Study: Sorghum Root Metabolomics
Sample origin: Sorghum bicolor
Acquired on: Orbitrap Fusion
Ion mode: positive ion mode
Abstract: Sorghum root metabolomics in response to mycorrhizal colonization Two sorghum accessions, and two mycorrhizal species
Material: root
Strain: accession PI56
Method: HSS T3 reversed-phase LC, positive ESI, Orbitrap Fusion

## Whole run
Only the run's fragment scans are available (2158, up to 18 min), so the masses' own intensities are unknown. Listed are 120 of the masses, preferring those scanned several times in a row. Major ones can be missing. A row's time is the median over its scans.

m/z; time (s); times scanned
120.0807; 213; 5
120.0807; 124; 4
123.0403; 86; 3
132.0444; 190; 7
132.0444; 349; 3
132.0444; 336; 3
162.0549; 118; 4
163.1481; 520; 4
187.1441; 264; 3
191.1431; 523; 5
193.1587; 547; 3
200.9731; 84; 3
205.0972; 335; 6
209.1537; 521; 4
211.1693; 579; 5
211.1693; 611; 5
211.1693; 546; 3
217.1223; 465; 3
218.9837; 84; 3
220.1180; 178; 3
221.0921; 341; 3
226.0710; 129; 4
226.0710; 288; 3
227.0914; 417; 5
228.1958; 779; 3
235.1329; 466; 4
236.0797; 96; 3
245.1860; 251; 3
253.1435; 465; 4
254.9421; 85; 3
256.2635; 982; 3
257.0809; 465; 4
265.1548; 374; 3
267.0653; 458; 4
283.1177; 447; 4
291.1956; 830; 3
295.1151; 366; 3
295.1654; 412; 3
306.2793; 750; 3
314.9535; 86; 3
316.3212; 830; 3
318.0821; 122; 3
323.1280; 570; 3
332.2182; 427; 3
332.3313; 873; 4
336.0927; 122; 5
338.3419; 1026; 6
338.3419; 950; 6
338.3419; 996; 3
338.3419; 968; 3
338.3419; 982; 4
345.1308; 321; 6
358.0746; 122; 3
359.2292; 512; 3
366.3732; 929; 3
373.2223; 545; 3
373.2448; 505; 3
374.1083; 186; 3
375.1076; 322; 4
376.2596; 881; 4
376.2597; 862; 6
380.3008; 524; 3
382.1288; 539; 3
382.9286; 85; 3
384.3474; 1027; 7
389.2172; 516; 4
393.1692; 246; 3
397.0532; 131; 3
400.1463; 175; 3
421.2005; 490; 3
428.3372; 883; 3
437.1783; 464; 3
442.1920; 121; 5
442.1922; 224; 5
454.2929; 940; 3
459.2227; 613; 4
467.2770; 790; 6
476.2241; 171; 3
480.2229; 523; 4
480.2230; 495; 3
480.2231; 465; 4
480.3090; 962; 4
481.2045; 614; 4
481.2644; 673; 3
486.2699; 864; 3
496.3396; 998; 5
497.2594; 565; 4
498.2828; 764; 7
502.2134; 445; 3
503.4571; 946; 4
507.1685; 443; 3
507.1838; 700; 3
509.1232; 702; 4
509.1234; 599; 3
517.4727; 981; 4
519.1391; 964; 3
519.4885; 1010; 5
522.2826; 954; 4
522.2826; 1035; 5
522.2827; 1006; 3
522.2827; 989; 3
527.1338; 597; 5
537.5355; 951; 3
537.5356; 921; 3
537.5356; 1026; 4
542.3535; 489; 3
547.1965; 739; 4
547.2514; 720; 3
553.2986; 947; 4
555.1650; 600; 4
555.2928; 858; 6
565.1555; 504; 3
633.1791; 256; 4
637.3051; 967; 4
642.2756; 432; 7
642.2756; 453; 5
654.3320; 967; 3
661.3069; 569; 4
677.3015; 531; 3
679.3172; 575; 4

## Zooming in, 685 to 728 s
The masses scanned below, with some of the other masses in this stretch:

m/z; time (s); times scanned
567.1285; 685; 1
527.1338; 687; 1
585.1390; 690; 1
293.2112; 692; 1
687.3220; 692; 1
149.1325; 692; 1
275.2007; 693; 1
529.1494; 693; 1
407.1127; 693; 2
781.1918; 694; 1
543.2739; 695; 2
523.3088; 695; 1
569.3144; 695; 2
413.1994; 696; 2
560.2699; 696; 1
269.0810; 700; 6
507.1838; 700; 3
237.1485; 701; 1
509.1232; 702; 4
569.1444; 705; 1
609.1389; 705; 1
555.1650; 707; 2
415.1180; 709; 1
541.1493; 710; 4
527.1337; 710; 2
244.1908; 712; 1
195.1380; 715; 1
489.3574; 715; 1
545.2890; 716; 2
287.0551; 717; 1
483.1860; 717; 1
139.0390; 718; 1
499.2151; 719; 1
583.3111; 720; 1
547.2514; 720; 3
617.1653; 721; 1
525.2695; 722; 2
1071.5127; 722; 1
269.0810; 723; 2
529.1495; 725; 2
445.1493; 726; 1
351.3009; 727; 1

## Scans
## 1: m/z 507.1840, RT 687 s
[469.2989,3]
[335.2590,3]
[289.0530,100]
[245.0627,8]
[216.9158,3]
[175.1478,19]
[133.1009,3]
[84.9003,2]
Tentative composition C23H32NaO11+.

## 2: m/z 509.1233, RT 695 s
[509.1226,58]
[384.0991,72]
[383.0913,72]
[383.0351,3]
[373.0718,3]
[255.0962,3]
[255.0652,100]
Tentative composition C30H21O8+. Another ion of the same compound would help confirm this.

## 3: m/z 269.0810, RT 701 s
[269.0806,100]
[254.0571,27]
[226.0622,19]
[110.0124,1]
Ion C16H13O4+, likely [M+H]+ of C16H12O4; structure open. Confidence 0.87.
Fragment ions: 269.0806: C16H13O4+ precursor | 254.0571: C15H10O4+• | 226.0622: C14H10O3+•
Ranked candidates for C16H12O4 [M+H]+: Tectochrysin, COc1cc(O)c2c(=O)cc(-c3ccccc3)oc2c1: 0.27 | not listed: 0.73

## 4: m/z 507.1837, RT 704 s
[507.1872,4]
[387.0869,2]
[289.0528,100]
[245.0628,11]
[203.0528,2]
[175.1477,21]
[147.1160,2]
Tentative composition C23H32NaO11+. Confidence 0.75.
Fragment ions: 507.1872: C23H32NaO11+ precursor | 289.0528: C9H14NaO9+ | 245.0628: C8H14NaO7+ | 175.1477: C13H19+

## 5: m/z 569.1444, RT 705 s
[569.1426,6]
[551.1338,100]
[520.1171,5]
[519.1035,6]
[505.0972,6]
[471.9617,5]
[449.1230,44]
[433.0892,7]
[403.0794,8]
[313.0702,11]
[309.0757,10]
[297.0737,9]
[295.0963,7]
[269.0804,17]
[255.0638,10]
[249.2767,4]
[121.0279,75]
Tentative composition C32H25O10+.

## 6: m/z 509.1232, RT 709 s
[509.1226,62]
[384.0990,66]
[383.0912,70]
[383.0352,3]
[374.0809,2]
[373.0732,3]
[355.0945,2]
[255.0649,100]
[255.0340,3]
Tentative composition C30H21O8+. Another ion of the same compound would help confirm this.

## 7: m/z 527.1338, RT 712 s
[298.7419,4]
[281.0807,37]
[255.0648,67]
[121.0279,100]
Tentative composition C30H23O9+. Confidence 0.74.
Fragment ions: 281.0807: C17H13O4+ | 255.0648: C15H11O4+ | 121.0279: C7H5O2+

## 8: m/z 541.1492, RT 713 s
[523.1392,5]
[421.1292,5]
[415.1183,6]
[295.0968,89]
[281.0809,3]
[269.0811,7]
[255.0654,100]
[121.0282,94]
Formula C22H18F2N10O5 ([M+H]+), rings plus double bonds: 18. No structure assigned.
Fragment ions: 523.1392: C22H17F2N10O4+

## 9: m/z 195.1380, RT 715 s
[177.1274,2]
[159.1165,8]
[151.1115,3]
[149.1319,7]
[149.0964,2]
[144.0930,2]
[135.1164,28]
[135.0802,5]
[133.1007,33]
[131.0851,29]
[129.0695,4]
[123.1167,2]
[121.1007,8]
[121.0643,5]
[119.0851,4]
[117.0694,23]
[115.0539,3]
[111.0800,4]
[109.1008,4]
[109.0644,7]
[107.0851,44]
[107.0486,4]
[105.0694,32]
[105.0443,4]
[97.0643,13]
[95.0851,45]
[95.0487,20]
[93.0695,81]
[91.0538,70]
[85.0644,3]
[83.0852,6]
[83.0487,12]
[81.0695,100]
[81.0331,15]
The ion is C12H19O2+. Confidence 1.00.
Fragment ions: 159.1165: C12H15+ | 149.1319: C11H17+ | 135.1164: C10H15+ | 135.0802: C9H11O+ | 133.1007: C10H13+ | 131.0851: C10H11+ | 121.1007: C9H13+ | 121.0643: C8H9O+ | 119.0851: C9H11+ | 117.0694: C9H9+ | 111.0800: C7H11O+ | 109.0644: C7H9O+ | 107.0851: C8H11+ | 105.0694: C8H9+ | 97.0643: C6H9O+ | 95.0851: C7H11+ | 95.0487: C6H7O+ | 93.0695: C7H9+ | 91.0538: C7H7+ | 83.0852: C6H11+ | 83.0487: C5H7O+ | 81.0695: C6H9+ | 81.0331: C5H5O+

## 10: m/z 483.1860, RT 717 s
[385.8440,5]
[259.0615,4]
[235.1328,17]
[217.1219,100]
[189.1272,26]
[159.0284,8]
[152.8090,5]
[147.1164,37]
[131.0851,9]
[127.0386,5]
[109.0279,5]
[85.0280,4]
The ion is C23H31O11+. Confidence 0.99.
Fragment ions: 235.1328: C14H19O3+ | 217.1219: C14H17O2+ | 189.1272: C13H17O+ | 159.0284: C6H7O5+ | 147.1164: C11H15+ | 131.0851: C10H11+ | 127.0386: C6H7O3+ | 109.0279: C6H5O2+ | 85.0280: C4H5O2+

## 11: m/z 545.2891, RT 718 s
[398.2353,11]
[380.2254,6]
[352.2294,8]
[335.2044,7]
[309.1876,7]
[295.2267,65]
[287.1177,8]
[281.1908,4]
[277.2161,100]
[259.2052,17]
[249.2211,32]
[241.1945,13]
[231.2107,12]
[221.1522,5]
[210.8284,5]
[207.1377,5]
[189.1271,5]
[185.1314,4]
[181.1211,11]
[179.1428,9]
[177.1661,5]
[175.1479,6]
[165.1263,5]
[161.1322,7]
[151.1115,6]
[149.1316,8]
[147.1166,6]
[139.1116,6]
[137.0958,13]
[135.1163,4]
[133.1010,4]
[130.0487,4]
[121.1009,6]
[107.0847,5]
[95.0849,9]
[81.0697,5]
Tentative composition C26H45N2O8S+. Confidence 0.56.
Fragment ions: 398.2353: C21H36NO4S+ | 380.2254: C17H34NO8+ | 352.2294: C20H34NO2S+ | 335.2044: C16H31O7+ | 309.1876: C18H29O2S+ | 277.2161: C18H29O2+ | 259.2052: C18H27O+ | 249.2211: C17H29O+ | 241.1945: C18H25+ | 231.2107: C17H27+ | 221.1522: C14H21O2+ | 207.1377: C13H19O2+ | 189.1271: C13H17O+ | 181.1211: C11H17O2+ | 179.1428: C12H19O+ | 175.1479: C13H19+ | 165.1263: C11H17O+ | 161.1322: C12H17+ | 151.1115: C10H15O+ | 149.1316: C11H17+ | 147.1166: C11H15+ | 139.1116: C9H15O+ | 137.0958: C9H13O+ | 130.0487: C5H8NO3+ | 121.1009: C9H13+ | 107.0847: C8H11+ | 95.0849: C7H11+ | 81.0697: C6H9+

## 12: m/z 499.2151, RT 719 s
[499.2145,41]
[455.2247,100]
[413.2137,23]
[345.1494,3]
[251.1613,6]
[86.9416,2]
Ion C22H36NaO11+, likely [M+Na]+ of C22H36O11; structure open. Confidence 0.92.
Fragment ions: 499.2145: C22H36NaO11+ precursor | 455.2247: C21H36NaO9+ | 413.2137: C19H34NaO8+ | 251.1613: C13H24NaO3+

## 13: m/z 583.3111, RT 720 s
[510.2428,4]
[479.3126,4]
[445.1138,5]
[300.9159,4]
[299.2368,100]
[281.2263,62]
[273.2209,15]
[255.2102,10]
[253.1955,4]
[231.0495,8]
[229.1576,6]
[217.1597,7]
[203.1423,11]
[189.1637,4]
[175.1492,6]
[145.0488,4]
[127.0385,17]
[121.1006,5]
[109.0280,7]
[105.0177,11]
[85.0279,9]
Ion C30H47O11+, likely [M+H]+ of C30H46O11; structure open. Confidence 0.96. Likely class: Steroids and steroid derivatives.
Fragment ions: 299.2368: C21H31O+ | 281.2263: C21H29+ | 273.2209: C19H29O+ | 255.2102: C19H27+ | 231.0495: C9H11O7+ | 229.1576: C16H21O+ | 203.1423: C14H19O+ | 145.0488: C6H9O4+ | 127.0385: C6H7O3+ | 121.1006: C9H13+ | 109.0280: C6H5O2+ | 105.0177: C3H5O4+ | 85.0279: C4H5O2+

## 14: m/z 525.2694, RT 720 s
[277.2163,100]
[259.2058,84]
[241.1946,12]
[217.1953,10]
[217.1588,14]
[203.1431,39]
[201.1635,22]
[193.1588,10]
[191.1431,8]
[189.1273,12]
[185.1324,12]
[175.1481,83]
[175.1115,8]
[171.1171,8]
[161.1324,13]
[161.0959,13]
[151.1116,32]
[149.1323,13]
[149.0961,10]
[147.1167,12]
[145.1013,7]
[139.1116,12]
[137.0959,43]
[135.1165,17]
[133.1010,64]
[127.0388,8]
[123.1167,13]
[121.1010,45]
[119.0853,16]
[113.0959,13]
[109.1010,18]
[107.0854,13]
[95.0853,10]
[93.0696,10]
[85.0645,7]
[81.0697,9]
The ion is C27H41O10+. Confidence 0.92.
Fragment ions: 241.1946: C18H25+ | 217.1953: C16H25+ | 217.1588: C15H21O+ | 203.1431: C14H19O+ | 201.1635: C15H21+ | 193.1588: C13H21O+ | 191.1431: C13H19O+ | 189.1273: C13H17O+ | 185.1324: C14H17+ | 175.1481: C13H19+ | 175.1115: C12H15O+ | 171.1171: C13H15+ | 161.1324: C12H17+ | 161.0959: C11H13O+ | 151.1116: C10H15O+ | 149.1323: C11H17+ | 149.0961: C10H13O+ | 147.1167: C11H15+ | 145.1013: C11H13+ | 139.1116: C9H15O+ | 137.0959: C9H13O+ | 135.1165: C10H15+ | 133.1010: C10H13+ | 127.0388: C6H7O3+ | 123.1167: C9H15+ | 121.1010: C9H13+ | 119.0853: C9H11+ | 113.0959: C7H13O+ | 109.1010: C8H13+ | 107.0854: C8H11+ | 95.0853: C7H11+ | 93.0696: C7H9+ | 85.0645: C5H9O+ | 81.0697: C6H9+

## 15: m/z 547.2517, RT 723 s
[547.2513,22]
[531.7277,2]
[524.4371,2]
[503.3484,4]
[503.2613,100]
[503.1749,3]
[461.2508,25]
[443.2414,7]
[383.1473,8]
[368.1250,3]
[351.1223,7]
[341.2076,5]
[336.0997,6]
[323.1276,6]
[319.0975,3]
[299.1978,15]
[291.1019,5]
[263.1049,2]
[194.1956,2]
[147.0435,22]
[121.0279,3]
Ion C27H40NaO10+, likely [M+Na]+ of C27H40O10; structure open.

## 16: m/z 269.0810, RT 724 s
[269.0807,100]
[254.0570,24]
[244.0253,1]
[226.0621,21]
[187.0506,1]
Ion C16H13O4+, likely [M+H]+ of C16H12O4; structure open. Confidence 0.90. Likely class: Flavonoids.
Fragment ions: 269.0807: C16H13O4+ precursor | 254.0570: C15H10O4+• | 226.0621: C14H10O3+•
Ranked candidates for C16H12O4 [M+H]+: 4'-Hydroxy-3'-Methoxyflavone, COc1cc(-c2cc(=O)c3ccccc3o2)ccc1O: 0.06 | Trigraecum, COc1cc2c(=O)cc(-c3ccccc3)oc2cc1O: 0.04 | 5-Hydroxy-4'-methoxyflavone, COc1ccc(-c2cc(=O)c3c(O)cccc3o2)cc1: 0.03 | not listed: 0.87

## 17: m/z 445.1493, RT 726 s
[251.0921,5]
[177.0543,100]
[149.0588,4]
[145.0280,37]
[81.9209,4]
[M+H]+ of C23H24O9; best candidate, uncertain: Diferuloyl glycerol, COc1cc(C=CC(=O)OCC(O)COC(=O)C=Cc2ccc(O)c(OC)c2)ccc1O. Confidence 0.60. Likely class: Cinnamic acids and derivatives.
Fragment ions: 177.0543: C10H9O3+ | 149.0588: C9H9O2+ | 145.0280: C9H5O2+
Ranked candidates for C23H24O9 [M+H]+: Diferuloyl glycerol, COc1cc(C=CC(=O)OCC(O)COC(=O)C=Cc2ccc(O)c(OC)c2)ccc1O: 0.60 | 1,2-diferuloyl-glycerol, COc1cc(C=CC(=O)OCC(CO)OC(=O)C=Cc2ccc(O)c(OC)c2)ccc1O: 0.26 | not listed: 0.14

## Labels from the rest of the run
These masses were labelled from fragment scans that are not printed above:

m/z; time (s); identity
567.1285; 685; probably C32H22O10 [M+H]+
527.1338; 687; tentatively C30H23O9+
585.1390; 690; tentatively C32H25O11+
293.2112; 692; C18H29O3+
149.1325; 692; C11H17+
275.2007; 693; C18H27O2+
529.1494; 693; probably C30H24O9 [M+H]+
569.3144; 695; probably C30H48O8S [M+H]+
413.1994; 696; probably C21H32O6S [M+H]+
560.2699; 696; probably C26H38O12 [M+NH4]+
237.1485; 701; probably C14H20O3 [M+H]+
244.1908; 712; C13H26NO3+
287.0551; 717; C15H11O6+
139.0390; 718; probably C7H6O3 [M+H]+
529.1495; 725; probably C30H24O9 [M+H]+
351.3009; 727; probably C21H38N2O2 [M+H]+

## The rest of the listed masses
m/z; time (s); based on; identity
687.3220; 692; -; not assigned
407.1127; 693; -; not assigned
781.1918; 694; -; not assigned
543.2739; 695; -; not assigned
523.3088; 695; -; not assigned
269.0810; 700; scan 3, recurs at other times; probably C16H12O4 [M+H]+ (perhaps background, or a peak's tail)
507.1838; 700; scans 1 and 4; tentatively C23H32NaO11+
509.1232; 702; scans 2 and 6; tentatively C30H21O8+
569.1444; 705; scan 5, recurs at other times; tentatively C32H25O10+ (perhaps background, or a peak's tail)
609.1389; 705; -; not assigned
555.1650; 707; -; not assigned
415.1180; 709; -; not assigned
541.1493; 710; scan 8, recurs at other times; probably C22H18F2N10O5 [M+H]+ (perhaps background, or a peak's tail)
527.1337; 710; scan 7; tentatively C30H23O9+
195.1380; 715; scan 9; C12H19O2+
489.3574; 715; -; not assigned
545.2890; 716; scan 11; tentatively C26H45N2O8S+
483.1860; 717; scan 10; C23H31O11+
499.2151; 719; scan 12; probably C22H36O11 [M+Na]+
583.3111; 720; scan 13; probably C30H46O11 [M+H]+
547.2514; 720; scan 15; probably C27H40O10 [M+Na]+
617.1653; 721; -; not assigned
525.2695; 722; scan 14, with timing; probably [M+H]+ of the molecule that gives 547.2514 (C27H40O10)
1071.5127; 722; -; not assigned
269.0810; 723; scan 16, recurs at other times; probably C16H12O4 [M+H]+ (perhaps background, or a peak's tail)
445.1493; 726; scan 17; tentatively Diferuloyl glycerol, C23H24O9 [M+H]+

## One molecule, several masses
- At 720 s, 2 masses probably come from one molecule, C27H40O10: 547.2514 [M+Na]+ and 525.2695 [M+H]+.